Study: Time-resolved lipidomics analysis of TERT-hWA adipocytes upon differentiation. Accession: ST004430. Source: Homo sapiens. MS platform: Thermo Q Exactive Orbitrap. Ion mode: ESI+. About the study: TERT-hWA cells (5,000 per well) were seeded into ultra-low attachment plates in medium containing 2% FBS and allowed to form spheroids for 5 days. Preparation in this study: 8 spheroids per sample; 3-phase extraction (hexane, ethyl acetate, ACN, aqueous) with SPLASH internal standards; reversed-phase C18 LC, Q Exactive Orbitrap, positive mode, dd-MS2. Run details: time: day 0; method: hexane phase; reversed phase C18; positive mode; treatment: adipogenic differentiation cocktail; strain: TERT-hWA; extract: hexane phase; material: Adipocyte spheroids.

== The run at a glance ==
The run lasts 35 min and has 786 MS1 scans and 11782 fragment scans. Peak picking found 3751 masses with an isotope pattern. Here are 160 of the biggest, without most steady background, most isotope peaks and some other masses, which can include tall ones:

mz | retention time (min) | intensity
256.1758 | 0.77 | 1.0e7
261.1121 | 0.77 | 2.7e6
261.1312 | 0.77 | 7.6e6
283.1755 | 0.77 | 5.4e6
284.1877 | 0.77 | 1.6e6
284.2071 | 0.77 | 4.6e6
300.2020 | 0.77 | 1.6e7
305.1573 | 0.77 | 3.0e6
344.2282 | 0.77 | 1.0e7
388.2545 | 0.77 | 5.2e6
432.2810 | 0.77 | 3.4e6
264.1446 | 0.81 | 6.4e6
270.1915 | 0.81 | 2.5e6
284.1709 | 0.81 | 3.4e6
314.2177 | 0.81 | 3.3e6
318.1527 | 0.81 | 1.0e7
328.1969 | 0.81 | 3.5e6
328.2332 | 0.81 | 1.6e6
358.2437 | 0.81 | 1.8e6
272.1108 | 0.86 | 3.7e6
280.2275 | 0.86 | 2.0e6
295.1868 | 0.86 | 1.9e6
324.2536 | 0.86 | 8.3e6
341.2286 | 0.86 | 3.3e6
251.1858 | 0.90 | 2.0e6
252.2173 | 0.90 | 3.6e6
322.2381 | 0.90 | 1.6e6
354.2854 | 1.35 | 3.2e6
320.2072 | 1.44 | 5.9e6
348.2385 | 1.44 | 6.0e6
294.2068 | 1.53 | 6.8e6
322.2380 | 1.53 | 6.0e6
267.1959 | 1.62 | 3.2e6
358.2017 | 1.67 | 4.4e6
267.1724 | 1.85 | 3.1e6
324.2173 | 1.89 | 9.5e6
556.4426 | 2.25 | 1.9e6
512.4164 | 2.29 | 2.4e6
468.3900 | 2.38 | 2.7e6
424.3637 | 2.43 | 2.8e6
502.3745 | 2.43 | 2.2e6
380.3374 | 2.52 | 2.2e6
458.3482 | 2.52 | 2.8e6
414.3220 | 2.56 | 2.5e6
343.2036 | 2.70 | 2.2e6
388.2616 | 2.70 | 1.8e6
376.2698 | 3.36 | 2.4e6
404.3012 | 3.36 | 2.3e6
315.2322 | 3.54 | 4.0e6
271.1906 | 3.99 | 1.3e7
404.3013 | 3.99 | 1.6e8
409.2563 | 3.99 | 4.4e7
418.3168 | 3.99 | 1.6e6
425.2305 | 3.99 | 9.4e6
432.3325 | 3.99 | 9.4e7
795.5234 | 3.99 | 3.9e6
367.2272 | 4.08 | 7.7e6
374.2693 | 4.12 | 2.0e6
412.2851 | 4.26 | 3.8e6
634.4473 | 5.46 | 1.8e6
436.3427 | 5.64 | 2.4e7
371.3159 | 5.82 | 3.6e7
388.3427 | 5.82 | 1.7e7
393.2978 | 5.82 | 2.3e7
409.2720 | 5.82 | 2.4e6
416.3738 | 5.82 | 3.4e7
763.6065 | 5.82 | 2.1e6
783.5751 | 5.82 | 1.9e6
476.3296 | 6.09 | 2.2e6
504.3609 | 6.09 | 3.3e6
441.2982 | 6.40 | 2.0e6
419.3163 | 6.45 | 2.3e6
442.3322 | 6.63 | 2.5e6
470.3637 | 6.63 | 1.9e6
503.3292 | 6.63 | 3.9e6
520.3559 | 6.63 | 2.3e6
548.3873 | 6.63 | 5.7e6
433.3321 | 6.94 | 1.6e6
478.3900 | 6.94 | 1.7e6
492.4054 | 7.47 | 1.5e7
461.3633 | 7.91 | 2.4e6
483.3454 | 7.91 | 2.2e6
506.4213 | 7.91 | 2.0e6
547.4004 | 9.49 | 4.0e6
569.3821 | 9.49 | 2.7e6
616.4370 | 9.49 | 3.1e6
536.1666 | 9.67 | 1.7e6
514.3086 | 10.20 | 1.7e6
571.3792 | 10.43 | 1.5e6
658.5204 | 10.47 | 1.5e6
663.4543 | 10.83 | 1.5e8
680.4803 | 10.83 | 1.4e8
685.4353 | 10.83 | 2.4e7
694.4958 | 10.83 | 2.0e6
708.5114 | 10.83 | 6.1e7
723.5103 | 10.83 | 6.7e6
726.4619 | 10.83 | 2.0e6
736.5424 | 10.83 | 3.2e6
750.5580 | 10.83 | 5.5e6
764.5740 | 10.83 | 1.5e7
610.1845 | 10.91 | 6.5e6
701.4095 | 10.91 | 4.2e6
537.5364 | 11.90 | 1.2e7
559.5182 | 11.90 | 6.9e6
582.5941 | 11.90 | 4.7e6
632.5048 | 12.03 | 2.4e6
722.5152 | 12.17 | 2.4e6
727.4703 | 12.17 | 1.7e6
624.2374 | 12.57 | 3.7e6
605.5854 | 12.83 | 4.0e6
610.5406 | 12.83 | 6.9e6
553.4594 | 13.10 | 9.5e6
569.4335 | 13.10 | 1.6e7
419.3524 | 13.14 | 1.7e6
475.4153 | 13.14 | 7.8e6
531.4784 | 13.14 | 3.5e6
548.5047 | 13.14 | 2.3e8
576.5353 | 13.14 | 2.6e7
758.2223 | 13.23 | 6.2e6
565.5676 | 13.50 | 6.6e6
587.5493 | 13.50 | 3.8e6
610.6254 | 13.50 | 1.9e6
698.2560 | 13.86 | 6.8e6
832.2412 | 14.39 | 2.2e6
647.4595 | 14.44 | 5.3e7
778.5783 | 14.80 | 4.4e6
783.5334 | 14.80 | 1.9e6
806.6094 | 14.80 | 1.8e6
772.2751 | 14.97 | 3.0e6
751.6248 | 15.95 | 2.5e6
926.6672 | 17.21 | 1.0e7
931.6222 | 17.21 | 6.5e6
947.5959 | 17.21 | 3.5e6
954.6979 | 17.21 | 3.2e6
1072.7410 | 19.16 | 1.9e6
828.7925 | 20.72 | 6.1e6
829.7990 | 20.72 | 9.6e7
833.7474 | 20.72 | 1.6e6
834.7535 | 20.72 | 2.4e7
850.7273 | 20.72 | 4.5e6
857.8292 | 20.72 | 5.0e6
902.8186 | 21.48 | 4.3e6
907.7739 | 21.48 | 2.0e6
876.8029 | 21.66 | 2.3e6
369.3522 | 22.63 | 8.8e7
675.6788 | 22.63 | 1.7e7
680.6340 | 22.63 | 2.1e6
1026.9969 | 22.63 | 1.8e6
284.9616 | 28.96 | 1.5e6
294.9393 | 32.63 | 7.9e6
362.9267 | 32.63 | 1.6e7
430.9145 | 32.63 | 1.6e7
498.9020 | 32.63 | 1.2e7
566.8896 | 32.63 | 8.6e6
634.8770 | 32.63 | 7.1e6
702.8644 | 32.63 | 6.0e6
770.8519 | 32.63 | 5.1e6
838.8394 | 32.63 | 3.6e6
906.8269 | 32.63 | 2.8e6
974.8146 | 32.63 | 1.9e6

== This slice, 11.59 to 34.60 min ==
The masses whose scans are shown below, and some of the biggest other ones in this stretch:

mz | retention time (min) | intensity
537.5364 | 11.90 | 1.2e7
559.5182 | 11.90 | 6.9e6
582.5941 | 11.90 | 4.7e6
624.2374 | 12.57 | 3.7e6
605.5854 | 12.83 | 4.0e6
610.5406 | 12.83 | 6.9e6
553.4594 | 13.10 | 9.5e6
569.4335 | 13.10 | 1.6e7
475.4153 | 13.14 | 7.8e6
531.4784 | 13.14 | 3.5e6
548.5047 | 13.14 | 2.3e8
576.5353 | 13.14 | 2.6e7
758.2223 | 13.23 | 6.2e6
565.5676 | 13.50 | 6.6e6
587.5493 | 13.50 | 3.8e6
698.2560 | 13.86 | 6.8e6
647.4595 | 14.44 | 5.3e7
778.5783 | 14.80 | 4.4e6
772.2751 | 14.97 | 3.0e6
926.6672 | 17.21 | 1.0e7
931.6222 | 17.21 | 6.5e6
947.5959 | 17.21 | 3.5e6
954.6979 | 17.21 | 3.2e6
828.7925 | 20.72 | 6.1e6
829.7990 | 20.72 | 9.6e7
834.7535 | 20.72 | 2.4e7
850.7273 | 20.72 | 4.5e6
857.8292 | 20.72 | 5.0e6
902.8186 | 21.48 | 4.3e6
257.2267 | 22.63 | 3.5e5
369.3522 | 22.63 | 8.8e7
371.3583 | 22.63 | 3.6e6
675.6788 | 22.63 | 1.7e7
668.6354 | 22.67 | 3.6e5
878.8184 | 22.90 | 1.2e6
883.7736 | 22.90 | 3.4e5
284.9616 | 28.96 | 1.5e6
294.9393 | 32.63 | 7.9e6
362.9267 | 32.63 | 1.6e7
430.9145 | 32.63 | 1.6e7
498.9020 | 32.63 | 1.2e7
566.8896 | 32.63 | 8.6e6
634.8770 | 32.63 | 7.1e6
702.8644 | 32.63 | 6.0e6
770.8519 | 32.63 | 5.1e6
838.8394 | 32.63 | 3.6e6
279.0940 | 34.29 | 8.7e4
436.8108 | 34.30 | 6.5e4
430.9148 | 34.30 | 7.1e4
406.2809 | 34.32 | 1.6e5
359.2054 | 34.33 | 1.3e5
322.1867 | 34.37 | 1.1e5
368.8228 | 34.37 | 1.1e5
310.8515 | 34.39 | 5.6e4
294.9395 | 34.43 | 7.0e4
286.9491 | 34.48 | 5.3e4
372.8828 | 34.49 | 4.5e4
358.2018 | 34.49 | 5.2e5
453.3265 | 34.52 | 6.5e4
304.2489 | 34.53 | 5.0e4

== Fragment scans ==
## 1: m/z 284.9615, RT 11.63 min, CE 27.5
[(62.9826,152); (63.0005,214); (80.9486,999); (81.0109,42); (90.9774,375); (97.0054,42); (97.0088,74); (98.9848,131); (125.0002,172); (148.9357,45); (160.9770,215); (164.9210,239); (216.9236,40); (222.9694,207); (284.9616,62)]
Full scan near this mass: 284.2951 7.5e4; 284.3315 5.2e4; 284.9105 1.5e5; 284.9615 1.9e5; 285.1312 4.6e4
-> Best structure, with high confidence: Tris(2-chloroethyl) phosphate, O=P(OCCCl)(OCCCl)OCCCl (C6H12Cl3O4P, [M+H]+). Some main peaks are unassigned, so the spectrum may be mixed. The spectrum may be mixed.

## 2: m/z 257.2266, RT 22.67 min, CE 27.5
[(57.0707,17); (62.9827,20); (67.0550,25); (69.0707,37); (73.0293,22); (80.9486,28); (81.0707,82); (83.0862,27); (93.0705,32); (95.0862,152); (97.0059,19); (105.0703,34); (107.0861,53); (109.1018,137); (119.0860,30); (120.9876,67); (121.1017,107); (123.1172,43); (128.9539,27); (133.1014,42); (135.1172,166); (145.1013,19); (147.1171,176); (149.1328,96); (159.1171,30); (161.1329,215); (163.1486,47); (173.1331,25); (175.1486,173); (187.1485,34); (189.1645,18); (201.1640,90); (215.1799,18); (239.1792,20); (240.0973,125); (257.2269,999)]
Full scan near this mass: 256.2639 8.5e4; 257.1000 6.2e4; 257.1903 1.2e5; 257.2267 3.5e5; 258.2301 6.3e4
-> Fragment formulas: 161.1329 C12H17+, 147.1171 C11H15+. The ion is C19H29+. Estimated probability 1.00. Class: Steroids and steroid derivatives.
Ranked candidates:
  0.17 Androstane-3,17-diol, CC12CCC3C(CCC4CC(O)CCC43C)C1CCC2O as [M+H-2H2O]+
  0.09 CC12CCCC1C1CC=C3CC(O)CCC3(C)C1CC2 as [M+H-H2O]+
  0.09 CC12CCCC=C1CCC1C2CCC2(C)C(O)CCC12 as [M+H-H2O]+
  0.65 something else

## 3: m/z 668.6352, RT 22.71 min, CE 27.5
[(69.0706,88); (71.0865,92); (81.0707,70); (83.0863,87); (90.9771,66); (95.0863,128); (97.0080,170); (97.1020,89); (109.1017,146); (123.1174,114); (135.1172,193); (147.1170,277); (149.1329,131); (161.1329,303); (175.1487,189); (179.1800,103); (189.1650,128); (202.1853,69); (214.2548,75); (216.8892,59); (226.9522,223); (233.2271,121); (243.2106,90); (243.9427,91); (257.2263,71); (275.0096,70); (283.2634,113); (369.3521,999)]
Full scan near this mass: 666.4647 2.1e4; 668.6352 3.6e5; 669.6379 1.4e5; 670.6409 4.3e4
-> Assigned product ions: 369.3521 C27H45+, 175.1487 C13H19+, 161.1329 C12H17+, 147.1170 C11H15+, 135.1172 C10H15+, 109.1017 C8H13+. [M+NH4]+ of CE 18:1, C45H78O2 (rule-based lipid annotation).

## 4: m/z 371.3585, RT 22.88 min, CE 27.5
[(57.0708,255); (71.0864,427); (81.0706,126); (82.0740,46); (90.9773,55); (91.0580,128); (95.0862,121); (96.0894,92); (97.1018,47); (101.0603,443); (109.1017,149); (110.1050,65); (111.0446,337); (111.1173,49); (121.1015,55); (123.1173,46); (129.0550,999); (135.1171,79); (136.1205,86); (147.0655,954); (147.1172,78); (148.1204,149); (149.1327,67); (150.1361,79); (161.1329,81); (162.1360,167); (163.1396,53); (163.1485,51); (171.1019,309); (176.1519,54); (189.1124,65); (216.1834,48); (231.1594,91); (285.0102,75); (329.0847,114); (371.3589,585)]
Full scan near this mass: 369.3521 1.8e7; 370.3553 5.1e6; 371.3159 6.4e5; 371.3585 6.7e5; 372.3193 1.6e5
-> Fragments with one fitting formula: 171.1019 C9H15O3+, 147.0655 C6H11O4+, 129.0550 C6H9O3+, 111.0446 C6H7O2+, 101.0603 C5H9O2+. The spectrum may be mixed.

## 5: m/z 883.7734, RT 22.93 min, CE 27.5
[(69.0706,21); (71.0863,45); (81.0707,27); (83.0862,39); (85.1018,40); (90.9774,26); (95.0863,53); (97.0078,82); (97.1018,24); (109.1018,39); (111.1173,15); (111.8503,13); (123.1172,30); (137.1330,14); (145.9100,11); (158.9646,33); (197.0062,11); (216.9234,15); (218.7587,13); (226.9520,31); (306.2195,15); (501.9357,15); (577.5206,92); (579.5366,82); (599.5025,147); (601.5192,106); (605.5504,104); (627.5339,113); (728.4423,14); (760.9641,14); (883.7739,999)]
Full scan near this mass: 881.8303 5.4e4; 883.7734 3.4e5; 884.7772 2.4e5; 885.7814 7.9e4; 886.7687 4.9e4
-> Ion C55H104NaO6+, likely [M+Na]+ of C55H104O6; structure open. Estimated probability 0.93. Class: Glycerolipids.

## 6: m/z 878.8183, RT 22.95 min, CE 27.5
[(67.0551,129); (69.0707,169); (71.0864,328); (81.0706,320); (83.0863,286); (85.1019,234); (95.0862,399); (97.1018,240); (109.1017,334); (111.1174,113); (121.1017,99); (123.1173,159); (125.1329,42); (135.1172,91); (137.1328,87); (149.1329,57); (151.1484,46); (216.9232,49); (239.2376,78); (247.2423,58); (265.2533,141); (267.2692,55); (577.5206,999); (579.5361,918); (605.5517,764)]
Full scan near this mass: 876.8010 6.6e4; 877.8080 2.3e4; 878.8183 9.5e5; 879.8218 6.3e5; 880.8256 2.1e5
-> Appears at about the same time as scan 5, and together they fit one molecule, C55H104O6, as [M+Na]+ there and [M+NH4]+ here. Fragments: 605.5517 C39H73O4+, 579.5361 C37H71O4+, 577.5206 C37H69O4+, 95.0862 C7H11+. [M+NH4]+ of TG 52:1, C55H104O6 (rule-based lipid annotation). Sum composition; the individual chains are not resolved.

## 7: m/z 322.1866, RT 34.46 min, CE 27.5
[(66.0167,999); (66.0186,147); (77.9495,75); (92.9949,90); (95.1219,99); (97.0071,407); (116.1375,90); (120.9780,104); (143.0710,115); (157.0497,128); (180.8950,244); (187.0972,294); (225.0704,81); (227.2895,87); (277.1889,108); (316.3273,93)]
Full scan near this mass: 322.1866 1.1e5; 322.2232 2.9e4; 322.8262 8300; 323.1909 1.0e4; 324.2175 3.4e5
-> Fragments with one fitting formula: 143.0710 C7H11O3+.

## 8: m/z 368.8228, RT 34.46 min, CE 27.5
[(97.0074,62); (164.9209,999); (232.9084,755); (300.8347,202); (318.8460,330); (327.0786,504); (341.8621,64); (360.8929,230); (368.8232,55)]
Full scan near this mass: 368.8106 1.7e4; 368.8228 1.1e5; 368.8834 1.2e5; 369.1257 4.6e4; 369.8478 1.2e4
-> Likely inorganic or metal-containing ion. Estimated probability 0.80. The spectrum may be mixed.

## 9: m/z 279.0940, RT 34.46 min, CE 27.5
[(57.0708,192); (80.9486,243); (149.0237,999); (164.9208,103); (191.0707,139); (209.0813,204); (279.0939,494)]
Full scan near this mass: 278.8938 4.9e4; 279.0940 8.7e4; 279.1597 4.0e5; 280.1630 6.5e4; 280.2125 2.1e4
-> Tentative composition C18H16OP+. Some main peaks are unassigned, so the spectrum may be mixed. The spectrum may be mixed.

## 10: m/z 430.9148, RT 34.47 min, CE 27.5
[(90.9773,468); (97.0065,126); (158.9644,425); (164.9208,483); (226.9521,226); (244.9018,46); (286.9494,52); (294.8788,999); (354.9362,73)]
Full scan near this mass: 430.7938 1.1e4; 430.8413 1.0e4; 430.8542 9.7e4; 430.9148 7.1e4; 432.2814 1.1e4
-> Likely salt cluster ion. Estimated probability 0.80. The spectrum may be mixed.

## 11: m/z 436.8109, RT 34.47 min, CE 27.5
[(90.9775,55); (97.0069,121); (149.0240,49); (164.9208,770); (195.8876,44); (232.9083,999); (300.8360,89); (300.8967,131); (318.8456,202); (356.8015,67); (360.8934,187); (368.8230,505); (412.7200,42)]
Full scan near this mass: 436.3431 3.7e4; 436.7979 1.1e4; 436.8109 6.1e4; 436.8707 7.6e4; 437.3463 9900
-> Likely inorganic or metal-containing ion. Estimated probability 0.80. The spectrum may be mixed.

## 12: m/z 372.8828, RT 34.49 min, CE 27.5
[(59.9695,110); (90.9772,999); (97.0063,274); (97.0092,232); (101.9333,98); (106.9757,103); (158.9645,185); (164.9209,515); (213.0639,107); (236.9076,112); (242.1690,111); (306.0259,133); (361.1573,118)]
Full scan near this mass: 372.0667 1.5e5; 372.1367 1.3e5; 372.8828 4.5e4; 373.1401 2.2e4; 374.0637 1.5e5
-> Likely inorganic or metal-containing ion. Estimated probability 0.80. The spectrum may be mixed.

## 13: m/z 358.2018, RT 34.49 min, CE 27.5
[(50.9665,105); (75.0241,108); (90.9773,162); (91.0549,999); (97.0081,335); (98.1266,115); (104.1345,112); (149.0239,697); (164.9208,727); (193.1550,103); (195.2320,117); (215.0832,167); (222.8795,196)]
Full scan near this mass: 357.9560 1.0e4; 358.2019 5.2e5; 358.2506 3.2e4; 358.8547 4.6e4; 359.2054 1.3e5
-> Tentative composition C21H28NO4+. A better scan would help confirm this. Some main peaks are unassigned, so the spectrum may be mixed.

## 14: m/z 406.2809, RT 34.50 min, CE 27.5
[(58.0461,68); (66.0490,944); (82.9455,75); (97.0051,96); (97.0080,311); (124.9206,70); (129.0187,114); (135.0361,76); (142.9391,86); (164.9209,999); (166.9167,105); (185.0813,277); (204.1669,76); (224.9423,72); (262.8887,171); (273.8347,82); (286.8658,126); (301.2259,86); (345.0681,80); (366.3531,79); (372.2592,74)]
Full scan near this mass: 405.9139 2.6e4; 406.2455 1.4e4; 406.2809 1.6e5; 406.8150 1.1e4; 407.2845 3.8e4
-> Tentative composition C20H40NO7+. This spectrum alone may not be enough to confirm it. Some main peaks are unassigned, so the spectrum may be mixed.

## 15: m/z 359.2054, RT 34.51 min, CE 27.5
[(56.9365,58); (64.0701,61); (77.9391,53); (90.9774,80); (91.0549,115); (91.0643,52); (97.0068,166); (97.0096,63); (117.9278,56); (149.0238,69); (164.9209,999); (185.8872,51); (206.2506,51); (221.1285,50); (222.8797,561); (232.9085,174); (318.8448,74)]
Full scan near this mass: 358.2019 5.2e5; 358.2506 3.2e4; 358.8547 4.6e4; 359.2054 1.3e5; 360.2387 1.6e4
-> Tentative composition C21H28NO4+. What was isolated is the M+1 isotope of that ion.

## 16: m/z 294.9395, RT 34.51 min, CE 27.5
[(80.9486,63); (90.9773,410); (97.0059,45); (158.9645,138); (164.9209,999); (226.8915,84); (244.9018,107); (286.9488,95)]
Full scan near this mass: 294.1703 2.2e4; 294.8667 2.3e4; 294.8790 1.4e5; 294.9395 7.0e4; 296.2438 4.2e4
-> Likely salt cluster ion. A better scan would help confirm this. Estimated probability 0.78. The spectrum may be mixed.

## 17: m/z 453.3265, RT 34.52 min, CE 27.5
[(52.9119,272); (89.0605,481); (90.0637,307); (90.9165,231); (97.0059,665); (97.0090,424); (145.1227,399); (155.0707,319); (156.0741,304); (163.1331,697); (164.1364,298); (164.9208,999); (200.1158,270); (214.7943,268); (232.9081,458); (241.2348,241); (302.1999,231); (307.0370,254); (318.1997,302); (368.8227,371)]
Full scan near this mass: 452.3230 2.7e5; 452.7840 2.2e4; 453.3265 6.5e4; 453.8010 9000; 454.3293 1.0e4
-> Tentative composition C22H46NO8+. What was isolated is the M+1 isotope of that ion.

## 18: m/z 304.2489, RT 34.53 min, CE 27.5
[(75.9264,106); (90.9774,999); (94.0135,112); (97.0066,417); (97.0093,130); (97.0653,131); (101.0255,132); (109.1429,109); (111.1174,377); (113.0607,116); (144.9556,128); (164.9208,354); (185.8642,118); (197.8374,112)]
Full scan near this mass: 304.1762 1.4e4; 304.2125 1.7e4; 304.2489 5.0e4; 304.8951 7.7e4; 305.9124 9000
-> Fragments with one fitting formula: 111.1174 C8H15+, 97.0653 C6H9O+. The spectrum may be mixed.

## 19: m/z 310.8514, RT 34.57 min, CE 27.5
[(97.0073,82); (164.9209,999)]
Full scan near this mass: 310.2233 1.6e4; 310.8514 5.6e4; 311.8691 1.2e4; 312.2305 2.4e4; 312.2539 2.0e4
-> Likely inorganic or metal-containing ion. A better scan would help confirm this. Estimated probability 0.78.

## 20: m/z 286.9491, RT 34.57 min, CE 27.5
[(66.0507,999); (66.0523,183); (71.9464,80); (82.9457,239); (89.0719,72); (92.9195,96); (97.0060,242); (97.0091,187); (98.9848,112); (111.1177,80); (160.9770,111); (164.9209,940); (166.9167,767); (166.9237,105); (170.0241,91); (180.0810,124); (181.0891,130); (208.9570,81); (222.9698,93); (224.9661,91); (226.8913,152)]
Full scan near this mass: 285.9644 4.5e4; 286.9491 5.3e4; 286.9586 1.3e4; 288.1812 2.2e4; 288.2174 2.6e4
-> Likely inorganic or metal-containing ion. A better scan would help confirm this. Estimated probability 0.78. The spectrum may be mixed.

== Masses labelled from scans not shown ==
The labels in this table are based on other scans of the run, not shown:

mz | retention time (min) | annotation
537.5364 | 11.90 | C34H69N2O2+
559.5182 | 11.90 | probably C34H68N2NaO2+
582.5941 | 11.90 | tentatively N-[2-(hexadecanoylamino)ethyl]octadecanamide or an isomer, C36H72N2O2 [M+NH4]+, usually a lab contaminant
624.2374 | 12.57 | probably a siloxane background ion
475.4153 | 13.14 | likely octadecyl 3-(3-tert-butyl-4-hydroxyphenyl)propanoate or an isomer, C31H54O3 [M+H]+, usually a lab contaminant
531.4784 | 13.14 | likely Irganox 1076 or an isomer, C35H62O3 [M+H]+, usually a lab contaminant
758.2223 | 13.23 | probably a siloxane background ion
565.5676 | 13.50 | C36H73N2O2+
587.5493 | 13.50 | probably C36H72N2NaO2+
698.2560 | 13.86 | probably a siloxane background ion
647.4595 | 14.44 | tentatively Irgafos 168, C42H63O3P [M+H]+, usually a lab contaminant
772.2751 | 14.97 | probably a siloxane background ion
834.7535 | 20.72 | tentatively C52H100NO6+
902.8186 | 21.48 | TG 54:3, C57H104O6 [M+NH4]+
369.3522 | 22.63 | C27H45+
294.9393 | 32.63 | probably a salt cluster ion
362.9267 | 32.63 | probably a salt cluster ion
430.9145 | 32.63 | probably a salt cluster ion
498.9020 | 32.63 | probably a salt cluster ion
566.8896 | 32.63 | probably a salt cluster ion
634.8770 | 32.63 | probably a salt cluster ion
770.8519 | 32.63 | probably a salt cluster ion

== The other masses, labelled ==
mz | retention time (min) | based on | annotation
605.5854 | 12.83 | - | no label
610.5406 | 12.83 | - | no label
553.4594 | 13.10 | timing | probably [M+Na]+ of the molecule that gives 531.4784 (likely Irganox 1076 or an isomer), usually a lab contaminant
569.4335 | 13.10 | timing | probably [M+K]+ of the molecule that gives 531.4784 (likely Irganox 1076 or an isomer), usually a lab contaminant
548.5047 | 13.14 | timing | probably [M+NH4]+ of the molecule that gives 531.4784 (likely Irganox 1076 or an isomer), usually a lab contaminant
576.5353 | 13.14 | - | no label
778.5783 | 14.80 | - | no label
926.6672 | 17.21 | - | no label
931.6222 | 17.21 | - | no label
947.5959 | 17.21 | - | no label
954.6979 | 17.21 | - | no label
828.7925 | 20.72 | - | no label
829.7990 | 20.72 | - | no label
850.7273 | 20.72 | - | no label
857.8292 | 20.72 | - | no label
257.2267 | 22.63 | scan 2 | C19H29+
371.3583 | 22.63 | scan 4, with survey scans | probably an isotope peak of 369.3522
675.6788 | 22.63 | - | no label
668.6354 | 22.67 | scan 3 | CE 18:1, C45H78O2 [M+NH4]+
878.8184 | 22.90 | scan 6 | TG 52:1, C55H104O6 [M+NH4]+
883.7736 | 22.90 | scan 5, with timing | probably [M+Na]+ of the molecule that gives 878.8184 (TG 52:1)
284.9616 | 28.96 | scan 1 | likely Tris(2-chloroethyl) phosphate, C6H12Cl3O4P [M+H]+ (the spectrum may be mixed), usually a lab contaminant
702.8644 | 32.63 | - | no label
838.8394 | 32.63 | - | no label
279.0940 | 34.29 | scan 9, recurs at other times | tentatively C18H16OP+ (the spectrum may be mixed) (perhaps background, or a peak's tail)
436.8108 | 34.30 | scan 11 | probably an inorganic or metal-containing ion
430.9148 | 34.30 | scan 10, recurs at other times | probably a salt cluster ion (perhaps background, or a peak's tail)
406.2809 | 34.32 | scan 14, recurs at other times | tentatively C20H40NO7+ (the spectrum may be mixed) (perhaps background, or a peak's tail)
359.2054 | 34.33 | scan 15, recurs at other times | perhaps an isotope peak of C21H28NO4+ (perhaps background, or a peak's tail)
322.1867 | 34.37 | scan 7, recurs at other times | no label (perhaps background, or a peak's tail)
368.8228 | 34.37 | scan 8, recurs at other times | probably an inorganic or metal-containing ion (perhaps background, or a peak's tail)
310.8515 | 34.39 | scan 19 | probably an inorganic or metal-containing ion
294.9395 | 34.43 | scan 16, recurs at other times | probably a salt cluster ion (perhaps background, or a peak's tail)
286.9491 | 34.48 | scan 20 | probably an inorganic or metal-containing ion
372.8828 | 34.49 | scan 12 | probably an inorganic or metal-containing ion
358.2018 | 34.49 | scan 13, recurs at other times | tentatively C21H28NO4+ (the spectrum may be mixed) (perhaps background, or a peak's tail)
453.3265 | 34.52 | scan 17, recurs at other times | perhaps an isotope peak of C22H46NO8+ (perhaps background, or a peak's tail)
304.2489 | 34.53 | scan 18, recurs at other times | no label (perhaps background, or a peak's tail)

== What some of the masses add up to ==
- At 13.14 min, 4 masses probably come from one molecule, likely Irganox 1076 or an isomer (C35H62O3), usually a lab contaminant: 531.4784 [M+H]+, 553.4594 [M+Na]+, 548.5047 [M+NH4]+ and 569.4335 [M+K]+.
- At 22.90 min, 2 masses probably come from one molecule, TG 52:1 (C55H104O6): 878.8184 [M+NH4]+ and 883.7736 [M+Na]+.